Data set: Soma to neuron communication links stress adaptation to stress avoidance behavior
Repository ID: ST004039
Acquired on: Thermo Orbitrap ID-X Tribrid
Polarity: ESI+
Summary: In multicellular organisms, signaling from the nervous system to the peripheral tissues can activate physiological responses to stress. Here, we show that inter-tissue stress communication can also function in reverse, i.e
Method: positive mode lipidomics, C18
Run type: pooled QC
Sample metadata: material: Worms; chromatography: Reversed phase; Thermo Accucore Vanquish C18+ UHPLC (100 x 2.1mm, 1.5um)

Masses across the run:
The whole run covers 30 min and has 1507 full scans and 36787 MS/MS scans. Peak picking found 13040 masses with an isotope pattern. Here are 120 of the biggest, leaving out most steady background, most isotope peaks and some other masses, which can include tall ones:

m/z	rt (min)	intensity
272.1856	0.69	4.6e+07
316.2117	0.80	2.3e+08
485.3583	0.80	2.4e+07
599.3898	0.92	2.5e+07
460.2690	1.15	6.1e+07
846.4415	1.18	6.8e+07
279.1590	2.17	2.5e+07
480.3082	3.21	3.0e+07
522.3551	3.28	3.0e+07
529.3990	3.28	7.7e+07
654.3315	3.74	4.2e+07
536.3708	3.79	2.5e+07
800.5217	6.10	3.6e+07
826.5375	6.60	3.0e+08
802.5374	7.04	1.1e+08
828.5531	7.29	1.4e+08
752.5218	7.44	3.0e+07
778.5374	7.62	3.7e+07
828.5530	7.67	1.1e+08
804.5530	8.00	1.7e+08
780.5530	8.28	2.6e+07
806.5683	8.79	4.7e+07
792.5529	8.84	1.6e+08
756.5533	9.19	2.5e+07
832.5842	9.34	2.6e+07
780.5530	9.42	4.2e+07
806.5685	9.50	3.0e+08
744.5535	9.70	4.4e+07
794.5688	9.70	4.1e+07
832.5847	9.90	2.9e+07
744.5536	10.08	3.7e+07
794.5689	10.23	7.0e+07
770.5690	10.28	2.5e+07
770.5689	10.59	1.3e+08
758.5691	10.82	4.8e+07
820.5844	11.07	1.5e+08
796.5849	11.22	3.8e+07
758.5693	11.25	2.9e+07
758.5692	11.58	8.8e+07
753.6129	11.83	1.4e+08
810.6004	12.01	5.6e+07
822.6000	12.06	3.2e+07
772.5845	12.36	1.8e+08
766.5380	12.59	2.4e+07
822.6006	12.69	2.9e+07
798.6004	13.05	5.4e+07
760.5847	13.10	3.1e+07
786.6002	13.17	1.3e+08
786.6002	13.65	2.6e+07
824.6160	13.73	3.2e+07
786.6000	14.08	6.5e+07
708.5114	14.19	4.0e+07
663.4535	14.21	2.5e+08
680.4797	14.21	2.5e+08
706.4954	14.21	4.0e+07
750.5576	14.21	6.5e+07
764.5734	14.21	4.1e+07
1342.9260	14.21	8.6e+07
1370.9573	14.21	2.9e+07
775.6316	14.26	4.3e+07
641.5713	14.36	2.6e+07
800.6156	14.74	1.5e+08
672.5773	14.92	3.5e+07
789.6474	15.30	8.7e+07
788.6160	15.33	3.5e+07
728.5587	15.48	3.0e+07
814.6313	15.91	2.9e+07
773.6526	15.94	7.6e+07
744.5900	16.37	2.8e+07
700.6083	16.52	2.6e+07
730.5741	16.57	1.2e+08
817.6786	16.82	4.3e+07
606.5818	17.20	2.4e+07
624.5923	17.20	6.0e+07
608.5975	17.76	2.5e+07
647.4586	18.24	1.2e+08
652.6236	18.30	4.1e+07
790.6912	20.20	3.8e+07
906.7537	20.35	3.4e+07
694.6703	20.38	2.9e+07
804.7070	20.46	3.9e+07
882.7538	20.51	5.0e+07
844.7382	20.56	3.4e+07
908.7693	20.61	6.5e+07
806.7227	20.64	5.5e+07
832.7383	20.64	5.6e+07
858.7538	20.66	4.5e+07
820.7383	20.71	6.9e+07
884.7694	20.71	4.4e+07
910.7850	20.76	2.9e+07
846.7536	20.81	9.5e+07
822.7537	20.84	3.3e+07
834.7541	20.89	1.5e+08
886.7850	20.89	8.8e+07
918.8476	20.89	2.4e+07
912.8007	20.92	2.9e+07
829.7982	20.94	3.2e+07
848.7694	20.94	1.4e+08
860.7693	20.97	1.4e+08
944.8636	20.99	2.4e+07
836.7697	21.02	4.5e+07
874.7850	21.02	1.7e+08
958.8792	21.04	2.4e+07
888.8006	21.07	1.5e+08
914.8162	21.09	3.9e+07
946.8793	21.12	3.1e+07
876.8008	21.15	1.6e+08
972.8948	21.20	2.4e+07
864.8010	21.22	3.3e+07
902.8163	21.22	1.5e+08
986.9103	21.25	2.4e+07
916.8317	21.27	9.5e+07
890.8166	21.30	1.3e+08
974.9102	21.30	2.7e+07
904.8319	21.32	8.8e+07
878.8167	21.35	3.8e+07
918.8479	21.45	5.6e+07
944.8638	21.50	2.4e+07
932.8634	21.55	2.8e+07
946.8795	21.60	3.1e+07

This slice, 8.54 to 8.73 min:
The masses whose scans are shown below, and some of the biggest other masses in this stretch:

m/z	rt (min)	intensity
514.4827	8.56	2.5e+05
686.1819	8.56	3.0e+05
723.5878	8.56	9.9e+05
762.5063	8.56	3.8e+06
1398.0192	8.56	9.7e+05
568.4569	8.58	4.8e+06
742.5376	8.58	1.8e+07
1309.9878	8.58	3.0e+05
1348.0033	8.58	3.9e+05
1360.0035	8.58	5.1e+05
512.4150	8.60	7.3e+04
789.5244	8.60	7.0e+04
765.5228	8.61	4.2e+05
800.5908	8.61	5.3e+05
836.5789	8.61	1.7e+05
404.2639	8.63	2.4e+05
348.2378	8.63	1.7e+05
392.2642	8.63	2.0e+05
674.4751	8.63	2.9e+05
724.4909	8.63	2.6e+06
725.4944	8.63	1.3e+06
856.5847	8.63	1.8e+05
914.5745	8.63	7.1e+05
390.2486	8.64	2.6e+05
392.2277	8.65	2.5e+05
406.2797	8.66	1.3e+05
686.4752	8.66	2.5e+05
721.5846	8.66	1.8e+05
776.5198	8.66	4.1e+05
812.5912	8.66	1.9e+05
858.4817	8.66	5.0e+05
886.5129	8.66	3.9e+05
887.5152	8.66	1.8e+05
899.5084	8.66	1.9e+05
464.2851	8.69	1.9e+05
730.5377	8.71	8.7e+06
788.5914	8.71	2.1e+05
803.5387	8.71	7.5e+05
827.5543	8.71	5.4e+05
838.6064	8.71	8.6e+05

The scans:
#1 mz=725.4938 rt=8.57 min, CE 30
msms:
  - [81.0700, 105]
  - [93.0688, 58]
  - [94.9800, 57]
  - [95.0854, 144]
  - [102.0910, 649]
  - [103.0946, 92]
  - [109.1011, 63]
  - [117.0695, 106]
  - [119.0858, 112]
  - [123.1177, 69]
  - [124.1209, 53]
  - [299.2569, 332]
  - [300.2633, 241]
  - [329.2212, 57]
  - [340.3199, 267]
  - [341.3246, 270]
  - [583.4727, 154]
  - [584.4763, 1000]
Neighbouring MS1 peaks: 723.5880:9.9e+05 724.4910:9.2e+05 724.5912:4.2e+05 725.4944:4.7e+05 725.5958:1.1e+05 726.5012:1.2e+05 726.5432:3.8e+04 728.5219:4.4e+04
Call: The ion is C40H71NO8P+. Class: Glycerophospholipids. What was isolated is the M+1 isotope of that ion.

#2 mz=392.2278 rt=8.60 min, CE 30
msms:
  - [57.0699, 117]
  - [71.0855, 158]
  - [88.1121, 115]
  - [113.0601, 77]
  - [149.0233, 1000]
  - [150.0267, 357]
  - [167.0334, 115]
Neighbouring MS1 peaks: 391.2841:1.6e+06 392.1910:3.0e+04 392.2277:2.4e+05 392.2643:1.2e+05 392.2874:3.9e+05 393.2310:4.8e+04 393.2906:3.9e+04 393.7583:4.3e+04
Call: Best ion formula, uncertain: C18H34NO8+. This ion alone may not settle the call. The spectrum may be mixed.
Peak formulas, by exact mass:
- 167.0334 C8H7O4+
- 149.0233 C8H5O3+
- 113.0601 C6H9O2+
- 88.1121 C5H14N+
- 71.0855 C5H11+
- 57.0699 C4H9+

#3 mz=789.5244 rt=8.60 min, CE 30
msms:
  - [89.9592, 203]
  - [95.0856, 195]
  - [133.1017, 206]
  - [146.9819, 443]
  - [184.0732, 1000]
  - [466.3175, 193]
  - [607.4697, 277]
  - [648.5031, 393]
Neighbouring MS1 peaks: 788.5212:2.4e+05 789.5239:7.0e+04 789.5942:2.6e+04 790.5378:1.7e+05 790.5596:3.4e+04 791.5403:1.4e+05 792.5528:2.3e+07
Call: Best ion formula, uncertain: C45H75NO8P+. What was isolated is the M+1 isotope of that ion.

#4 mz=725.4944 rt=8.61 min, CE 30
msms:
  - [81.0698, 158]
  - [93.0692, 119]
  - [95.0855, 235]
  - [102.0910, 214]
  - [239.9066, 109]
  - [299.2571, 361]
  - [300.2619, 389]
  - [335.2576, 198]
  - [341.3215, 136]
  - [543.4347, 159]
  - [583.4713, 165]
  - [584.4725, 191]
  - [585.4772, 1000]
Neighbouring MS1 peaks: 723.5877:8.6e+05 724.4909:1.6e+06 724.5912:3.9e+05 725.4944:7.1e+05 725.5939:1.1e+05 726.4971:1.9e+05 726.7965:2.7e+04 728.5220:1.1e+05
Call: Best ion formula, uncertain: C40H71NO8P+.

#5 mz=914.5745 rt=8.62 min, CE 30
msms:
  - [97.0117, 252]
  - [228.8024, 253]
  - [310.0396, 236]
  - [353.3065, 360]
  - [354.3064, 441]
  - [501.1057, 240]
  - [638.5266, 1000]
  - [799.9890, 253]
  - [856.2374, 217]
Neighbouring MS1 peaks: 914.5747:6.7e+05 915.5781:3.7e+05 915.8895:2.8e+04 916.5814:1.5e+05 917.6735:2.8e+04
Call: Best ion formula, uncertain: C48H85NO13P+. This scan alone may not settle the call.

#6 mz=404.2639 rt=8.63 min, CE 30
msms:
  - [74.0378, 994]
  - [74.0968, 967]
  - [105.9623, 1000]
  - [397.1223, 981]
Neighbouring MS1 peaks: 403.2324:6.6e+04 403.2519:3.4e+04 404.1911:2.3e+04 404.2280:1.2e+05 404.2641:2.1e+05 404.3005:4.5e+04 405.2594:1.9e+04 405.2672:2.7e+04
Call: Best ion formula, uncertain: C20H38NO7+. This scan alone may not settle the call. Some main peaks are unassigned, so the spectrum may be mixed.

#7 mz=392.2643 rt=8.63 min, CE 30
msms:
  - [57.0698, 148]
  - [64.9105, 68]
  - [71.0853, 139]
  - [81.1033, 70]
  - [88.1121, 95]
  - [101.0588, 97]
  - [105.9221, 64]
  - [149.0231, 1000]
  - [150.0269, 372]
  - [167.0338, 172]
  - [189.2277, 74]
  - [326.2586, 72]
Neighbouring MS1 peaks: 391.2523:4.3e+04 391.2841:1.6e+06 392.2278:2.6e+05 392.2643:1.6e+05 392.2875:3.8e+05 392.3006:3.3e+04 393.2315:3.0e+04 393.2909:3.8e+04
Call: Best ion formula, uncertain: C19H38NO7+. This ion alone may not settle the call. The spectrum may be mixed.
Peak formulas, by exact mass:
- 167.0338 C8H7O4+
- 149.0231 C8H5O3+
- 101.0588 C5H9O2+
- 88.1121 C5H14N+
- 71.0853 C5H11+
- 57.0698 C4H9+

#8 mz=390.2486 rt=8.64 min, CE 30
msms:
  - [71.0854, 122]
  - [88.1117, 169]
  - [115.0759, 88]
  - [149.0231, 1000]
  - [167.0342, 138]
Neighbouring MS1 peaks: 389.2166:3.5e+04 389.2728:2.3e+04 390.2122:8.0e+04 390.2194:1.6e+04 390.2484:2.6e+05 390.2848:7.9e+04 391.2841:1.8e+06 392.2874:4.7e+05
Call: Fragments with one fitting formula: 88.1117 C5H14N+, 71.0854 C5H11+. No formula scored well. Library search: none.

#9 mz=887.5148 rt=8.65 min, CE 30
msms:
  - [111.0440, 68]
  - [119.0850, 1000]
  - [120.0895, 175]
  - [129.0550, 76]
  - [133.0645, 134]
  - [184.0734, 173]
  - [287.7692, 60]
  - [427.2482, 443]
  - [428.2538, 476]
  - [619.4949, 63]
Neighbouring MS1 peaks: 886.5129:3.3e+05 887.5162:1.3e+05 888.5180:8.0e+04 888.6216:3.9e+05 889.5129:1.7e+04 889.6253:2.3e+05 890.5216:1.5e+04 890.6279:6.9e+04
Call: Fragments with one fitting formula: 119.0850 C9H11+, 111.0440 C6H7O2+. No formula scored well. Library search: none.

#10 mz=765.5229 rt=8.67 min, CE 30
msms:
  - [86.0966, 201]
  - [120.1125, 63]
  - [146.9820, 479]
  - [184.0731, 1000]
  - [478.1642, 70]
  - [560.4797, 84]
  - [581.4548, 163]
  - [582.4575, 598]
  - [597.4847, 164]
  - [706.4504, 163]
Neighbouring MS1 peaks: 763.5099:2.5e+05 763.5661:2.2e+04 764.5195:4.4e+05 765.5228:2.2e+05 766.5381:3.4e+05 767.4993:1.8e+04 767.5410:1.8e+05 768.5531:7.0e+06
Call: Fragments with one fitting formula: 120.1125 C4H14N3O+, 86.0966 C5H12N+. No formula scored well. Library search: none.

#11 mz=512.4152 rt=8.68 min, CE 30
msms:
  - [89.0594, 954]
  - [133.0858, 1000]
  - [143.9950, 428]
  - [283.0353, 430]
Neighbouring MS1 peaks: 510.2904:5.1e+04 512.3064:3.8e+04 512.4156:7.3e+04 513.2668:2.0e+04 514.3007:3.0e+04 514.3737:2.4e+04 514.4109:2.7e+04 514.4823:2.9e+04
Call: Likely formula C26H54O8 ([M+NH4]+, ion C26H58NO8+). Class: Organooxygen compounds.
Peak formulas, by exact mass:
- 133.0858 C6H13O3+
- 89.0594 C4H9O2+
Ranked candidates for C26H54O8 [M+NH4]+:
- Dodecylheptaglycol, CCCCCCCCCCCCOCCOCCOCCOCCOCCOCCOCCO: 0.26
- CCCCCCOCCOCCOCCOCCOCCOCCOCCOCCCCCC: 0.11
- CCCCCCCOCCOCCOCCOCCOCCOCCOCCOCCCCC: 0.08
- other: 0.55

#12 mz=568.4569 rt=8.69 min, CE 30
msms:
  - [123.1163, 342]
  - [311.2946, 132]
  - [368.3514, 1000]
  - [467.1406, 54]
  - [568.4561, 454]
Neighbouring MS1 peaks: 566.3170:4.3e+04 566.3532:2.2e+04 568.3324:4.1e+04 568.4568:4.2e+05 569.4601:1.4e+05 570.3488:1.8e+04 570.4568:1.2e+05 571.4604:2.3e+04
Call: Likely formula C33H61NO6 ([M+H]+, ion C33H62NO6+).
Peak formulas, by exact mass:
- 568.4561 C33H62NO6+ precursor
- 368.3514 C23H46NO2+
- 311.2946 C20H39O2+
- 123.1163 C9H15+
Ranked candidates for C33H61NO6 [M+H]+:
- CCCCCCCCCCCCCCCCCC(=O)OCCN1C(C)(C)CC(OC(=O)CCC(=O)O)CC1(C)C (in silico): 0.21
- other: 0.79

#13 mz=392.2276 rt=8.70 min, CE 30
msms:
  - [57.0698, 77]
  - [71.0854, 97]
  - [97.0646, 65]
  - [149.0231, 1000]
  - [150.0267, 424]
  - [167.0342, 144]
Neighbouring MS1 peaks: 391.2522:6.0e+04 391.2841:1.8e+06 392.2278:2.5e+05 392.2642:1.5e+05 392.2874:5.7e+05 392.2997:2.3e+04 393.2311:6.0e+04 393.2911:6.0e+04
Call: Best ion formula, uncertain: C18H34NO8+. This ion alone may not settle the call. The spectrum may be mixed.
Peak formulas, by exact mass:
- 167.0342 C8H7O4+
- 149.0231 C8H5O3+
- 97.0646 C6H9O+
- 71.0854 C5H11+
- 57.0698 C4H9+

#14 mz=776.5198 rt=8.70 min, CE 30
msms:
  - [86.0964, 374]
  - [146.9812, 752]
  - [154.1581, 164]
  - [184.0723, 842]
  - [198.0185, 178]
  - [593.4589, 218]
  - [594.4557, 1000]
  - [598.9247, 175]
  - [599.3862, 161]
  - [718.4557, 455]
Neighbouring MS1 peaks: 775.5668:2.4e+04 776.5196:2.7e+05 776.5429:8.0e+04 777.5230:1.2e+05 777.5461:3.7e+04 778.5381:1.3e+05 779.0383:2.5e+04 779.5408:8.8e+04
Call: Probably PC 34:4, C42H76NO8P, as [M+Na]+.
Peak formulas, by exact mass:
- 154.1581 C10H20N+
- 146.9812 C2H5NaO4P+
- 86.0964 C5H12N+

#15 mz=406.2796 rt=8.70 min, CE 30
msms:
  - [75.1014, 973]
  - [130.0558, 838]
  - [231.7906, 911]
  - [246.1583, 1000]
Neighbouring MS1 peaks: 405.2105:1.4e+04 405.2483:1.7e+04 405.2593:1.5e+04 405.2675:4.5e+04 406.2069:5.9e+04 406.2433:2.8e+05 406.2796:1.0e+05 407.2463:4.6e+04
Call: Best ion formula, uncertain: C20H40NO7+. This ion alone may not settle the call. Some main peaks are unassigned, so the spectrum may be mixed. The spectrum may be mixed.

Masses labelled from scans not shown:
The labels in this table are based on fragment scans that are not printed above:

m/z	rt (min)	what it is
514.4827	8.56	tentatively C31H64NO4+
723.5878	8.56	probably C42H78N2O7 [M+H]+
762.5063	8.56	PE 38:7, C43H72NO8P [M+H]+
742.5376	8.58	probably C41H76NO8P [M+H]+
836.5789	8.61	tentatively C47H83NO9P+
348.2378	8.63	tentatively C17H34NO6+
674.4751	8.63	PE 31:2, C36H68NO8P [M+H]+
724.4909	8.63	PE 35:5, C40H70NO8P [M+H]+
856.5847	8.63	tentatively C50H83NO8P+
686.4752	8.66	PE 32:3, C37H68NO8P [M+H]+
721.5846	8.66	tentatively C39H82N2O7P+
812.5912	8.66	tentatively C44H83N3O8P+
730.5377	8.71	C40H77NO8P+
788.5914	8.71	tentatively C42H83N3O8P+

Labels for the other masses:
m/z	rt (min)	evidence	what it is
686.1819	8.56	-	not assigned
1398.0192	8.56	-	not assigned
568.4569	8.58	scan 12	probably C33H61NO6 [M+H]+
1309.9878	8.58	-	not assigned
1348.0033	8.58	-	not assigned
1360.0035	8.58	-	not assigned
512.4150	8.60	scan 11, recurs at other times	probably C26H54O8 [M+NH4]+ (perhaps background, or a peak's tail)
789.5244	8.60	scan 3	perhaps an isotope peak of C45H75NO8P+
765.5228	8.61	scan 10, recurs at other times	not assigned (perhaps background, or a peak's tail)
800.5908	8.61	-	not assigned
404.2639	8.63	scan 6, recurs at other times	tentatively C20H38NO7+ (the spectrum may be mixed) (perhaps background, or a peak's tail)
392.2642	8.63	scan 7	tentatively C19H38NO7+ (the spectrum may be mixed)
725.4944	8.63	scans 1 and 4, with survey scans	probably an isotope peak of 724.4909
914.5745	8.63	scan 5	tentatively C48H85NO13P+
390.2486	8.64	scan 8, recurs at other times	not assigned (perhaps background, or a peak's tail)
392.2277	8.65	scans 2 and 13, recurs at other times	tentatively C18H34NO8+ (the spectrum may be mixed) (perhaps background, or a peak's tail)
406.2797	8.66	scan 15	tentatively C20H40NO7+ (the spectrum may be mixed)
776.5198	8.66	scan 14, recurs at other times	likely PC 34:4, C42H76NO8P [M+Na]+ (perhaps background, or a peak's tail)
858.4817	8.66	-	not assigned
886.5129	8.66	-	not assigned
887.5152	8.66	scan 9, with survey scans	probably an isotope peak of 886.5129
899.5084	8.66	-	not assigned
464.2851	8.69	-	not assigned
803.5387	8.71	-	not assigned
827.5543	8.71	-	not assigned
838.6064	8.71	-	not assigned